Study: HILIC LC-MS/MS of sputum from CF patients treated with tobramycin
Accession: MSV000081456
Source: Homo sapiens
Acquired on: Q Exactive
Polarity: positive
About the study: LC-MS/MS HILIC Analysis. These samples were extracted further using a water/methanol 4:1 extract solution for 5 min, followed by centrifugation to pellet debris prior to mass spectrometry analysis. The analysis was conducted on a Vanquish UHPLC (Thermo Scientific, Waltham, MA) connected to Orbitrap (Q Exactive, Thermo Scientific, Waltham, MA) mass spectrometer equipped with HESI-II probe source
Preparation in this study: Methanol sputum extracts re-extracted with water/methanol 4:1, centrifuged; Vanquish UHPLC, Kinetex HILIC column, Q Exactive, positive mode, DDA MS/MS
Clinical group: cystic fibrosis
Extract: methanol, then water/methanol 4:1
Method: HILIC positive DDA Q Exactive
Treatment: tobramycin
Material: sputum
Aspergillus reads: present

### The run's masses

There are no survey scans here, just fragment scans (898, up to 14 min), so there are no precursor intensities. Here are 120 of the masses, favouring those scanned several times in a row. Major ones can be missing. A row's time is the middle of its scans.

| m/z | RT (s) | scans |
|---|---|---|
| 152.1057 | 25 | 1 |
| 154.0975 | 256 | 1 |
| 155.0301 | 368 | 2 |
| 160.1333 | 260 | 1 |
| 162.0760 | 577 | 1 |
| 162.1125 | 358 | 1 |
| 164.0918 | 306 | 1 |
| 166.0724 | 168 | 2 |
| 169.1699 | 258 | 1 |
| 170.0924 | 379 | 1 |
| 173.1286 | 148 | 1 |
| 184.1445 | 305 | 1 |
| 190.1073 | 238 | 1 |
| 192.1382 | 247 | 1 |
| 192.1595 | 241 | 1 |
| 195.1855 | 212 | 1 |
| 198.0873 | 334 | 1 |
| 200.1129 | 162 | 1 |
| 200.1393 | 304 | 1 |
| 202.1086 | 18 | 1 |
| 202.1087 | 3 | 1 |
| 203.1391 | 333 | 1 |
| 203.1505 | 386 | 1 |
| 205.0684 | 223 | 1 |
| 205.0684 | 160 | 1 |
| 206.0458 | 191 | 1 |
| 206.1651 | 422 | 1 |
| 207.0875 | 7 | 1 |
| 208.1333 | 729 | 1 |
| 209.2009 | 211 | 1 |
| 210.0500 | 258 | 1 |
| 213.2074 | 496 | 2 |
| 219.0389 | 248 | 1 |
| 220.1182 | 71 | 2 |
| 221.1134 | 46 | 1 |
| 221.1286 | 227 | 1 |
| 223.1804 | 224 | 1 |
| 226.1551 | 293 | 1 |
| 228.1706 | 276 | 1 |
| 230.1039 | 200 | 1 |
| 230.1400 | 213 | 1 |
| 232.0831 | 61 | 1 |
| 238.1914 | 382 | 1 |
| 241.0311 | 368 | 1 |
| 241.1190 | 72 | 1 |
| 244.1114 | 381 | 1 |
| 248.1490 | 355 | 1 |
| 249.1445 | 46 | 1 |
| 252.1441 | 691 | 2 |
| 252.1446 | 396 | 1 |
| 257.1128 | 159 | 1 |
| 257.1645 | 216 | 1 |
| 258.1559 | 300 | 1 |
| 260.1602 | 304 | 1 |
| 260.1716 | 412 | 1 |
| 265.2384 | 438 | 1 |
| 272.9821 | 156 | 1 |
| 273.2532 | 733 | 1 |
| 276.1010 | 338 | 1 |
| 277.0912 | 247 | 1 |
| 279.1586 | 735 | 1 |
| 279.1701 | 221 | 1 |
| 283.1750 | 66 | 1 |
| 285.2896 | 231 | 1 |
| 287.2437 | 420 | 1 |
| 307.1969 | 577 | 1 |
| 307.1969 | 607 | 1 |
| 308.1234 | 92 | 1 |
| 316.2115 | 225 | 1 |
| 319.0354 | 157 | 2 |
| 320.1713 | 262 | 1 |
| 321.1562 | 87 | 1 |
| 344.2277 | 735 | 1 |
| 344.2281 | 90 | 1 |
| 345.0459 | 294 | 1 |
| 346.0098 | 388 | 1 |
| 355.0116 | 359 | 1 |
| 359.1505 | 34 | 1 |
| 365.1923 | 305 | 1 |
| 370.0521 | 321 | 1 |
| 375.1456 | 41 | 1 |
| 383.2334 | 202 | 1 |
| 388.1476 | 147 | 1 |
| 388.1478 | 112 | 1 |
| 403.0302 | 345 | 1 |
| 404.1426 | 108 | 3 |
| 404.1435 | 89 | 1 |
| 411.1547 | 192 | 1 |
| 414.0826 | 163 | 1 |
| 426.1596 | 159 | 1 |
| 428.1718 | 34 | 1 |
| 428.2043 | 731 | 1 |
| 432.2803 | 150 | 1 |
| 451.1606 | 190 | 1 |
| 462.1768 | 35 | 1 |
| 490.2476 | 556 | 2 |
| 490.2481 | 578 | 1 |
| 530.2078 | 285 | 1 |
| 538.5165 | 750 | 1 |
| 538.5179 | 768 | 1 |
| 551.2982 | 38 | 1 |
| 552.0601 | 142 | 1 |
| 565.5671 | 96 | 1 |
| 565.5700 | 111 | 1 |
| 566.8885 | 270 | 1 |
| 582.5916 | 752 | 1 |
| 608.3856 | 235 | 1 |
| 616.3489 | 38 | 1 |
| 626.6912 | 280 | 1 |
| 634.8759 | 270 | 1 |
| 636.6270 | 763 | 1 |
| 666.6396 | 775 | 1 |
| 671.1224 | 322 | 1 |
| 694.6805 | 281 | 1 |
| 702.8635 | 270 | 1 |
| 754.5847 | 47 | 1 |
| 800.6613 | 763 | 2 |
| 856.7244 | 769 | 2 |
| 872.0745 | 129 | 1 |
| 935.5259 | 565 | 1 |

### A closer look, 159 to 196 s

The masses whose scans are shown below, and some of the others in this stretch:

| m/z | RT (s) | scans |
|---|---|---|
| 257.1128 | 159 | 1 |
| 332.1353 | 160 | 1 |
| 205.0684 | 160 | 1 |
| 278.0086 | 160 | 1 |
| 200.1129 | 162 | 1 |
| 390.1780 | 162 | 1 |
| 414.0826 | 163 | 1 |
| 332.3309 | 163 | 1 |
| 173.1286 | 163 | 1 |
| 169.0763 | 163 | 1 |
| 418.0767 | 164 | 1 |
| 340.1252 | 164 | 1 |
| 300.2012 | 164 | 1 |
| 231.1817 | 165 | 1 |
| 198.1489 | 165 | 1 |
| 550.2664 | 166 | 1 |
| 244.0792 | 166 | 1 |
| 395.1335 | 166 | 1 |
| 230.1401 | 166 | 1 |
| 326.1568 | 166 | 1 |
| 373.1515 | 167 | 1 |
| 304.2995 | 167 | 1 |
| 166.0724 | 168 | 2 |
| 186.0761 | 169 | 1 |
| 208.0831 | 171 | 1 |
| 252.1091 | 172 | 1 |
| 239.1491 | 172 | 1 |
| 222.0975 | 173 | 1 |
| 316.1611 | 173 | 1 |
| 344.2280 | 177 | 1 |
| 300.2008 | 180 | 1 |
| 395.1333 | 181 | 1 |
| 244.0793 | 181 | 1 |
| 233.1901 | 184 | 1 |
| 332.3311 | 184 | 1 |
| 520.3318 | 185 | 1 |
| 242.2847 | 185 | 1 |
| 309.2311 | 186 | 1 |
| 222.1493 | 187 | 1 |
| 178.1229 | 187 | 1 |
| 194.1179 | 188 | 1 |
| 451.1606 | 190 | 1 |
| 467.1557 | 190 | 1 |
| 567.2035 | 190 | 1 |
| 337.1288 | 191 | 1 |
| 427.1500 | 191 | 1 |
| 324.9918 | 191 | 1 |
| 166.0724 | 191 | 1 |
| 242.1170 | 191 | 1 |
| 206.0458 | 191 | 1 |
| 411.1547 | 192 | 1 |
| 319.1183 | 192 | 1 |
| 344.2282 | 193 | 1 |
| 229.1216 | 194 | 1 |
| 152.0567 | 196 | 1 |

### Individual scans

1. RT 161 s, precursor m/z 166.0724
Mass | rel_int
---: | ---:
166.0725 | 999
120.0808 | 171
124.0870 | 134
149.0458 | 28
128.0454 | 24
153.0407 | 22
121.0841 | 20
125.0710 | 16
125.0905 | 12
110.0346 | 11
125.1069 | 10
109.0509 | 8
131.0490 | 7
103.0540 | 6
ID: Tentative composition C6H8N5O+.

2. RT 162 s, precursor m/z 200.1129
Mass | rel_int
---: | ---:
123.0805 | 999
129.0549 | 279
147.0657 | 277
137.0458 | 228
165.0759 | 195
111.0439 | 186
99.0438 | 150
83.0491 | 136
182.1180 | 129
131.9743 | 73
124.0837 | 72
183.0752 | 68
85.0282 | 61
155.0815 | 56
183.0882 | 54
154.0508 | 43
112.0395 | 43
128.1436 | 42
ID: The ion is C6H18NO6+.

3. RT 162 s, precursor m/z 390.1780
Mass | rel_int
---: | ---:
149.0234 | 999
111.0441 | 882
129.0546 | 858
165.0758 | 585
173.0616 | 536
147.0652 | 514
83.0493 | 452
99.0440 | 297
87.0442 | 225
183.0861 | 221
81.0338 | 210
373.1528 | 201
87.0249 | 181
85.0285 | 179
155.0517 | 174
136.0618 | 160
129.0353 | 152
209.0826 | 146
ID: Low-mass fragments fit 165.0758 C6H13O5+, 147.0652 C6H11O4+, 136.0618 C5H6N5+, 129.0546 C6H9O3+, 111.0441 C6H7O2+, 99.0440 C5H7O2+, 87.0442 C4H7O2+, 85.0285 C4H5O2+, 83.0493 C5H7O+, 81.0338 C5H5O+. Often a marker: 136.0618 (protonated adenine); isomers are possible.

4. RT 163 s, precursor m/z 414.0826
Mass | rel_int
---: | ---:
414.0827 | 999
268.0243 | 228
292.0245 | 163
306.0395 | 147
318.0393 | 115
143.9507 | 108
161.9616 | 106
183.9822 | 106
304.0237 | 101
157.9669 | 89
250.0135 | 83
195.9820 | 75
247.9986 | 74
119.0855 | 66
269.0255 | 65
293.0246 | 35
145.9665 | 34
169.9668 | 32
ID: Losses from the precursor: C6H10O4 to 268.0243. Low-mass fragments fit 119.0855 C9H11+.

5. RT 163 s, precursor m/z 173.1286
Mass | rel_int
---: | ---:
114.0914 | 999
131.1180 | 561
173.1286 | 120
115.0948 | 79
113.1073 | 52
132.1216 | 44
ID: Likely N-(4-acetamidobutyl)acetamide, CC(=O)NCCCCNC(C)=O (C8H16N2O2, [M+H]+). Likely class: Carboxylic acids and derivatives.
Assigned peaks: 113.1073 C6H13N2+ | 114.0914 C6H12NO+ | 131.1180 C6H15N2O+ | 173.1286 C8H17N2O2+ (precursor)
Ranked candidates for C8H16N2O2 [M+H]+: 77% N-(4-acetamidobutyl)acetamide, CC(=O)NCCCCNC(C)=O | 23% something else

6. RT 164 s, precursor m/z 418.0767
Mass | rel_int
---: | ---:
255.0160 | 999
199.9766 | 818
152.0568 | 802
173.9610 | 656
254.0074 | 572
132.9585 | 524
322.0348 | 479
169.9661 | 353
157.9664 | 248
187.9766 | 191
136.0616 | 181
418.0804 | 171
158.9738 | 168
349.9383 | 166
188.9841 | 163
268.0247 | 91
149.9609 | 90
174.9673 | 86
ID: Reads as inorganic or metal-containing ion.

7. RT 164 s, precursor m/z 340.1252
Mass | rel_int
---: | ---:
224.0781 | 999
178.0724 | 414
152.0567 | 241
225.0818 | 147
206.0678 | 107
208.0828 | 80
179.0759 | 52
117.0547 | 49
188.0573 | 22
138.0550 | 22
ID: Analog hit: N2-(S)-Propano-deoxyguanosine | CC1CC(O)n2c(nc3c(ncn3C3CC(O)C(CO)O3)c2=O)N1 | [M+H]+ | delta +1.9793 | +O -CH2. That gives C13H17N5O6 ([M+H]+).
Assigned peaks: 117.0547 C5H9O3+ | 152.0567 C5H6N5O+ | 178.0724 C7H8N5O+ | 206.0678 C8H8N5O2+ | 224.0781 C8H10N5O3+

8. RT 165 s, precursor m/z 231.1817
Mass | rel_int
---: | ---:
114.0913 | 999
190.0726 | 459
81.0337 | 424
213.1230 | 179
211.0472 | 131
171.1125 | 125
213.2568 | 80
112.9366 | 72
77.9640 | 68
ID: Low-mass fragments fit 171.1125 C8H15N2O2+, 114.0913 C6H12NO+.

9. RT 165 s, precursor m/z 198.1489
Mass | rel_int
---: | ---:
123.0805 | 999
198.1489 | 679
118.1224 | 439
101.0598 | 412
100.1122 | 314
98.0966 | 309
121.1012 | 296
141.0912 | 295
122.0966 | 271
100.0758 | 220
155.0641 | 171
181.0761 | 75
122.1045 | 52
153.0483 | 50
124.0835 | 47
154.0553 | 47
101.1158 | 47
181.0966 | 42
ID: Ion C11H20NO2+, likely [M+H]+ of C11H19NO2; structure open.
Assigned peaks: 98.0966 C6H12N+ | 100.0758 C5H10NO+ | 100.1122 C6H14N+ | 101.0598 C5H9O2+ | 118.1224 C6H16NO+ | 121.1012 C9H13+ | 122.0966 C8H12N+ | 123.0805 C8H11O+ | 141.0912 C8H13O2+ | 198.1489 C11H20NO2+ (precursor)

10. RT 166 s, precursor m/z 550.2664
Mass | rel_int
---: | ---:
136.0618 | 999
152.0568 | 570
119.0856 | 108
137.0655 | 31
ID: Candidate ion formulas, none certain: C29H36N5O6+ 0.15. Low-mass fragments fit 136.0618 C5H6N5+, 119.0856 C9H11+. Often a marker: 136.0618 (protonated adenine); isomers are possible.

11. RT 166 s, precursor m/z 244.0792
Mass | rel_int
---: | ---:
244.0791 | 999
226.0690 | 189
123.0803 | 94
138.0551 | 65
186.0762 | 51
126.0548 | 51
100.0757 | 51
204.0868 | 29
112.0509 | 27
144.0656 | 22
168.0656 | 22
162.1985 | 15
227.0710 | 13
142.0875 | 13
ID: Likely N-acetylglucosamine, CC(=O)NC1C(O)OC(CO)C(O)C1O or a close isomer (C8H15NO6, [M+Na]+). Likely class: Organooxygen compounds.
Assigned peaks: 100.0757 C5H10NO+ | 123.0803 C8H11O+ | 126.0548 C6H8NO2+ | 138.0551 C7H8NO2+ | 144.0656 C6H10NO3+ | 168.0656 C8H10NO3+ | 186.0762 C8H12NO4+ | 204.0868 C8H14NO5+ | 226.0690 C8H13NNaO5+ | 244.0791 C8H15NNaO6+ (precursor)
Ranked candidates for C8H15NO6 [M+Na]+: 36% N-acetylglucosamine, CC(=O)NC1C(O)OC(CO)C(O)C1O | 6% N-Acetyl-D-Mannosamine, CC(=O)NC(C=O)C(O)C(O)C(O)CO | 3% CC(=O)NC1C(O)C(O)OC(CO)C1O | 55% something else

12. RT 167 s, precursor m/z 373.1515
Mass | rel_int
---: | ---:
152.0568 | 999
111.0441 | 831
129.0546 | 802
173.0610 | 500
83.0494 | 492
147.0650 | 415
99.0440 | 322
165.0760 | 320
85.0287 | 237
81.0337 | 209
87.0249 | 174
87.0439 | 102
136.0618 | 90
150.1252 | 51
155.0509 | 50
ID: Low-mass fragments fit 165.0760 C6H13O5+, 147.0650 C6H11O4+, 136.0618 C5H6N5+, 129.0546 C6H9O3+, 111.0441 C6H7O2+, 99.0440 C5H7O2+, 87.0439 C4H7O2+, 85.0287 C4H5O2+, 83.0494 C5H7O+, 81.0337 C5H5O+.

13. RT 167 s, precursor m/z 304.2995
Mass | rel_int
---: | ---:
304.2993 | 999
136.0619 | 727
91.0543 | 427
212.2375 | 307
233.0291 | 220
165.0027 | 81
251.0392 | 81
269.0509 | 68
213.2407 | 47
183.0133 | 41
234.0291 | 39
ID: The ion is C21H38N+.

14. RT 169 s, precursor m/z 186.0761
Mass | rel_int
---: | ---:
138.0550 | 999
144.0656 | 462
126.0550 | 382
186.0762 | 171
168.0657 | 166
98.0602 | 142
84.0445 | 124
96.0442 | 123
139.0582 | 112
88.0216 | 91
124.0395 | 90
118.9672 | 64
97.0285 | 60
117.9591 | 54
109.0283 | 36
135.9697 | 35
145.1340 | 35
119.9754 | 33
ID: The ion is C8H12NO4+. Likely class: Organooxygen compounds. Possibly formed in the source.
Assigned peaks: 84.0445 C4H6NO+ | 96.0442 C5H6NO+ | 97.0285 C5H5O2+ | 98.0602 C5H8NO+ | 124.0395 C6H6NO2+ | 126.0550 C6H8NO2+ | 138.0550 C7H8NO2+ | 144.0656 C6H10NO3+ | 168.0657 C8H10NO3+ | 186.0762 C8H12NO4+ (precursor)

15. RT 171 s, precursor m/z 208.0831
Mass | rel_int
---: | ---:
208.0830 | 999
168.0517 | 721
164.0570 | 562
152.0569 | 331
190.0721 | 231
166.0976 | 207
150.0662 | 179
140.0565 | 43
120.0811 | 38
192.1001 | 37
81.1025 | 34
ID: Ion C8H10N5O2+, likely [M+H]+ of C8H9N5O2; structure open. Likely class: Imidazopyrimidines.
Assigned peaks: 150.0662 C7H8N3O+ | 152.0569 C5H6N5O+ | 164.0570 C6H6N5O+ | 168.0517 C5H6N5O2+ | 190.0721 C8H8N5O+ | 208.0830 C8H10N5O2+ (precursor)
Ranked candidates for C8H9N5O2 [M+H]+: 27% 1,N2-8-Hydroxypropano-guanine, O=c1c2[nH]cnc2nc2n1C(O)CCN2 | 6% N-(6-oxo-1,7-dihydropurin-2-yl)propanamide, CCC(=O)Nc1nc2nc[nH]c2c(=O)[nH]1 | 5% 2-amino-9-(3-hydroxyprop-1-enyl)-1H-purin-6-one, Nc1nc2c(ncn2C=CCO)c(=O)[nH]1 | 4% 2-amino-9-(2-oxopropyl)-1H-purin-6-one, CC(=O)Cn1cnc2c(=O)[nH]c(N)nc21 | 58% something else

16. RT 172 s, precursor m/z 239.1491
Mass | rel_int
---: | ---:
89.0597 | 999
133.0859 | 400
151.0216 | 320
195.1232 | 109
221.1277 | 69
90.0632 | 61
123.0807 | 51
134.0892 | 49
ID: Ion C10H23O6+, likely [M+H]+ of C10H22O6; structure open. Likely class: Organooxygen compounds.
Assigned peaks: 89.0597 C4H9O2+ | 123.0807 C8H11O+ | 133.0859 C6H13O3+ | 195.1232 C8H19O5+

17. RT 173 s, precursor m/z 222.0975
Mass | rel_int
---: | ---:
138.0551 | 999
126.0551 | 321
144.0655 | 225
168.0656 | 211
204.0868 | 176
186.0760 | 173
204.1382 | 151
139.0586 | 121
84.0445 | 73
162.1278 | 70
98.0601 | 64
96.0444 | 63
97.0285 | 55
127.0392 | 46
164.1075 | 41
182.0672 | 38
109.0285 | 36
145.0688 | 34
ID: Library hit: N-acetylglucosamine; C8H15NO6; [M+H]+; CC(=O)NC1C(O)OC(CO)C(O)C1O. The isomer N-Acetyl-D-Mannosamine (CC(O)=NC(C=O)C(O)C(O)C(O)CO) fits about as well. Compound class: Organic oxygen compounds > Organooxygen compounds.
Assigned peaks: 84.0445 C4H6NO+ | 96.0444 C5H6NO+ | 97.0285 C5H5O2+ | 98.0601 C5H8NO+ | 109.0285 C6H5O2+ | 126.0551 C6H8NO2+ | 127.0392 C6H7O3+ | 138.0551 C7H8NO2+ | 144.0655 C6H10NO3+ | 168.0656 C8H10NO3+ | 186.0760 C8H12NO4+ | 204.0868 C8H14NO5+

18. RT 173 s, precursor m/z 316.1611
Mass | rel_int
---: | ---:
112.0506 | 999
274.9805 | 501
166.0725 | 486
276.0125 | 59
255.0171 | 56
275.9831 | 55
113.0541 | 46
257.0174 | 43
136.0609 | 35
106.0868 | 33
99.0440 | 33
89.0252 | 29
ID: Low-mass fragments fit 166.0725 C6H8N5O+, 112.0506 C4H6N3O+.

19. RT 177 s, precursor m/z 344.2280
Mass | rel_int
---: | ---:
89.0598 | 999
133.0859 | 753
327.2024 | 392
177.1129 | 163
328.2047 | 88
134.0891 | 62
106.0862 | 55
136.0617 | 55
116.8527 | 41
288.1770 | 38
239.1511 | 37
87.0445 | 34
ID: Tentatively heptaethylene glycol, OCCOCCOCCOCCOCCOCCOCCO (C14H30O8, [M+NH4]+). Likely class: Organooxygen compounds.
Assigned peaks: 89.0598 C4H9O2+ | 133.0859 C6H13O3+ | 177.1129 C8H17O4+ | 327.2024 C14H31O8+
Ranked candidates for C14H30O8 [M+NH4]+: 66% heptaethylene glycol, OCCOCCOCCOCCOCCOCCOCCO | 34% something else

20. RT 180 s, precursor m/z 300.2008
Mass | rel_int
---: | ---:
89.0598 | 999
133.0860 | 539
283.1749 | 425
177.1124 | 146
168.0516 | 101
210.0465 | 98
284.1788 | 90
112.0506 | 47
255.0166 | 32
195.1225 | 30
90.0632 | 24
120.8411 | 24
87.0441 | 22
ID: Likely Hexaethylene glycol, OCCOCCOCCOCCOCCOCCO (C12H26O7, [M+NH4]+). Likely class: Organooxygen compounds.
Assigned peaks: 89.0598 C4H9O2+ | 133.0860 C6H13O3+ | 283.1749 C12H27O7+
Ranked candidates for C12H26O7 [M+NH4]+: 71% Hexaethylene glycol, OCCOCCOCCOCCOCCOCCO | 29% something else

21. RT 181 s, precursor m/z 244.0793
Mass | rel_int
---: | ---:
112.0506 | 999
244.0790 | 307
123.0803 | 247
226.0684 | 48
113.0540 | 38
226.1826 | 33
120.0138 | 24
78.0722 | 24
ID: The ion is C8H15NNaO6+. This ion alone may not settle the call.

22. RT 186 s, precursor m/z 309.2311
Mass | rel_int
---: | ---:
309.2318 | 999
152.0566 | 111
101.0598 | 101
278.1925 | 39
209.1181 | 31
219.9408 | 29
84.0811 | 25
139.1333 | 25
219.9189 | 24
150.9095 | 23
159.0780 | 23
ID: Low-mass fragments fit 101.0598 C5H9O2+, 84.0811 C5H10N+. Often a marker: 84.0811 (lysine or pipecolate immonium); isomers are possible.

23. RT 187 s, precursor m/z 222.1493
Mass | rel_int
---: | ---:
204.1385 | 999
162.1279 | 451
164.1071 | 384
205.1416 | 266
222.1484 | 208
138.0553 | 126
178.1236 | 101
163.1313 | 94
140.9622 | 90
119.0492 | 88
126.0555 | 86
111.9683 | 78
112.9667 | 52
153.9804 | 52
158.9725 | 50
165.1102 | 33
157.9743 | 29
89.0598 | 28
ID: The ion is C13H20NO2+.
Assigned peaks: 119.0492 C8H7O+ | 126.0555 C6H8NO2+ | 138.0553 C7H8NO2+ | 162.1279 C11H16N+ | 164.1071 C10H14NO+ | 178.1236 C11H16NO+ | 204.1385 C13H18NO+ | 222.1484 C13H20NO2+ (precursor)

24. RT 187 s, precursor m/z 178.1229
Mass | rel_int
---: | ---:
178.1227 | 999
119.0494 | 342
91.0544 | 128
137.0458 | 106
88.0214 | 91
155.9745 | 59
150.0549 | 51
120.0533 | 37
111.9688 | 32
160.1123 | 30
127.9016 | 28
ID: The ion is C11H16NO+. This scan alone may not settle the call.
Assigned peaks: 91.0544 C7H7+ | 119.0494 C8H7O+ | 160.1123 C11H14N+ | 178.1227 C11H16NO+ (precursor)
Ranked candidates for C11H16NO [M]+: 9% [(E)-2-(4-hydroxyphenyl)ethenyl]-trimethylazanium, C[N+](C)(C)C=Cc1ccc(O)cc1 | 3% trimethyl(phenacyl)azanium, C[N+](C)(C)CC(=O)c1ccccc1 | 88% something else

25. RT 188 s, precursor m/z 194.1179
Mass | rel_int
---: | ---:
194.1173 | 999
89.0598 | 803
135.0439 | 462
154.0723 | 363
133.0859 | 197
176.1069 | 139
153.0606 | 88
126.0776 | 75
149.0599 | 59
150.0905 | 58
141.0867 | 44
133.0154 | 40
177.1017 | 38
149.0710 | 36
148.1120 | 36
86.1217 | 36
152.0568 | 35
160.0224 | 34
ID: Tentative composition C11H16NO2+.
Assigned peaks: 135.0439 C8H7O2+ | 148.1120 C10H14N+ | 149.0599 C9H9O2+ | 150.0905 C9H12NO+ | 176.1069 C11H14NO+ | 194.1173 C11H16NO2+ (precursor)

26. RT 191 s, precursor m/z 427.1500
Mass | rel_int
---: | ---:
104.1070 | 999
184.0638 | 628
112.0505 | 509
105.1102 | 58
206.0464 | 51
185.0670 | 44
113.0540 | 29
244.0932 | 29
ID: Low-mass fragments fit 112.0505 C4H6N3O+, 104.1070 C5H14NO+. Often a marker: 104.1070 (choline); isomers are possible.

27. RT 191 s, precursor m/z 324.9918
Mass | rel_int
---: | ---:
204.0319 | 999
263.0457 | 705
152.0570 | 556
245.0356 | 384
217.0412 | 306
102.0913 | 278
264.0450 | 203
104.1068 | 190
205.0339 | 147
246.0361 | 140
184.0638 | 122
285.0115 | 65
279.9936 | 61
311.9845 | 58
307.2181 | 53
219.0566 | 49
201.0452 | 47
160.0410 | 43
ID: Losses from the precursor: SO3 to 245.0356. Low-mass fragments fit 104.1068 C5H14NO+, 102.0913 C5H12NO+. Often a marker: 104.1068 (choline); isomers are possible.

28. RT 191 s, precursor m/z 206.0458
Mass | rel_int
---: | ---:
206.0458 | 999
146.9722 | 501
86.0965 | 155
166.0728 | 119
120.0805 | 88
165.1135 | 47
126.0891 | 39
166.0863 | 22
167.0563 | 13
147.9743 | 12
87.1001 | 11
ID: Likely choline sulfate, C[N+](C)(C)CCOS(=O)(=O)[O-] (C5H13NO4S, [M+Na]+). Likely class: Organic sulfuric acids and derivatives.
Assigned peaks: 86.0965 C5H12N+ | 126.0891 C5H13NNaO+ | 146.9722 C2H4NaO4S+ | 206.0458 C5H13NNaO4S+ (precursor)
Ranked candidates for C5H13NO4S [M+Na]+: 72% choline sulfate, C[N+](C)(C)CCOS(=O)(=O)[O-] | 28% something else

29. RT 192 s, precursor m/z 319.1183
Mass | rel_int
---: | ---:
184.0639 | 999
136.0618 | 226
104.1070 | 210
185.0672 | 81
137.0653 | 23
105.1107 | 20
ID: Low-mass fragments fit 136.0618 C5H6N5+, 104.1070 C5H14NO+. Often a marker: 136.0618 (protonated adenine), 104.1070 (choline); isomers are possible.

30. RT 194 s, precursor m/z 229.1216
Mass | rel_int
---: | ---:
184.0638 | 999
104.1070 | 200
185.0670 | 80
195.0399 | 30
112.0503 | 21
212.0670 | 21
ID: Candidate ion formulas, none certain: C10H18ClN4+ 0.13. Losses from the precursor: C2H7N to 184.0638. Low-mass fragments fit 104.1070 C5H14NO+. Often a marker: 104.1070 (choline); isomers are possible.

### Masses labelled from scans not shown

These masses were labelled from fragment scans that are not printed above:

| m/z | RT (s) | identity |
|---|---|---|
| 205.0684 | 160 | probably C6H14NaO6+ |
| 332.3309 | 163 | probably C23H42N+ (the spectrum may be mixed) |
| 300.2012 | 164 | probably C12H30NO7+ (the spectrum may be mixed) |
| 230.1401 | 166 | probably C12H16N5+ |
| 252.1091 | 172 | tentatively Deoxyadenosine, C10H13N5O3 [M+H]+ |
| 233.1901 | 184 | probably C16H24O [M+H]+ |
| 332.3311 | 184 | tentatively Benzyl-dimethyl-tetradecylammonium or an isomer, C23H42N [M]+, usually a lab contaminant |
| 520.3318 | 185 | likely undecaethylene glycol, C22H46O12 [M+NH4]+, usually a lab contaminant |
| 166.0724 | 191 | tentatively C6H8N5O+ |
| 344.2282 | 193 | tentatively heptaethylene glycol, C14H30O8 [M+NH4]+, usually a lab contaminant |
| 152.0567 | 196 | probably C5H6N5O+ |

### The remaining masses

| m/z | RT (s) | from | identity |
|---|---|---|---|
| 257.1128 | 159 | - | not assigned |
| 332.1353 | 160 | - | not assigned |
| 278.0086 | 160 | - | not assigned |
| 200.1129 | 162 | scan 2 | probably C6H18NO6+ |
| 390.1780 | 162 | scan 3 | not assigned |
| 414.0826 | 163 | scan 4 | not assigned |
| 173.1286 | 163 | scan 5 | likely N-(4-acetamidobutyl)acetamide, C8H16N2O2 [M+H]+ |
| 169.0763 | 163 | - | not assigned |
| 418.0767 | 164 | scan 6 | probably an inorganic or metal-containing ion |
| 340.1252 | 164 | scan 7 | probably C13H17N5O6 [M+H]+ |
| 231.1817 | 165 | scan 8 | not assigned |
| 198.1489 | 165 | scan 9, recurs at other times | probably C11H19NO2 [M+H]+ (perhaps background, or a peak's tail) |
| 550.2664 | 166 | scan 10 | not assigned |
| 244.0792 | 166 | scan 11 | likely N-acetylglucosamine or an isomer, C8H15NO6 [M+Na]+ |
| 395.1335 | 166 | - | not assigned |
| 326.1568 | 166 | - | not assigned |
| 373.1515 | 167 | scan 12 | not assigned |
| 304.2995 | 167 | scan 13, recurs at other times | probably C21H38N+ (perhaps background, or a peak's tail) |
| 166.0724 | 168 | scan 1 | tentatively C6H8N5O+ |
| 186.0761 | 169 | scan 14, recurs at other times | C8H12NO4+ (perhaps background, or a peak's tail) |
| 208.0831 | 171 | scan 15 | probably C8H9N5O2 [M+H]+ |
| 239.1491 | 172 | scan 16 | probably C10H22O6 [M+H]+ |
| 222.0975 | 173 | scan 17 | putatively N-acetylglucosamine or an isomer, C8H15NO6 [M+H]+ |
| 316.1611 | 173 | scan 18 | not assigned |
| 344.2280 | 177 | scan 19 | tentatively heptaethylene glycol, C14H30O8 [M+NH4]+, usually a lab contaminant |
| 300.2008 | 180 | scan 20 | likely Hexaethylene glycol, C12H26O7 [M+NH4]+, usually a lab contaminant |
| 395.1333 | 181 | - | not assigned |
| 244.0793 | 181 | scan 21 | probably C8H15NNaO6+ |
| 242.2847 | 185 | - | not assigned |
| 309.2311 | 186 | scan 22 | not assigned |
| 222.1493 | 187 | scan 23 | C13H20NO2+ |
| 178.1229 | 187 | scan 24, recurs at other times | probably C11H16NO+ (perhaps background, or a peak's tail) |
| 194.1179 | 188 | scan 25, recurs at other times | tentatively C11H16NO2+ (perhaps background, or a peak's tail) |
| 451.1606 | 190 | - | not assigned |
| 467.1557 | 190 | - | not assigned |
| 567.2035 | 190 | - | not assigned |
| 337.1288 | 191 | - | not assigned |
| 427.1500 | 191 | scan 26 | not assigned |
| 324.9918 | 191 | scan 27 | not assigned |
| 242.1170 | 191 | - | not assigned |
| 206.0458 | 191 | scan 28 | likely choline sulfate, C5H13NO4S [M+Na]+ |
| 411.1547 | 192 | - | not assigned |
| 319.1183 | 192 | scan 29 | not assigned |
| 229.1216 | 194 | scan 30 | not assigned |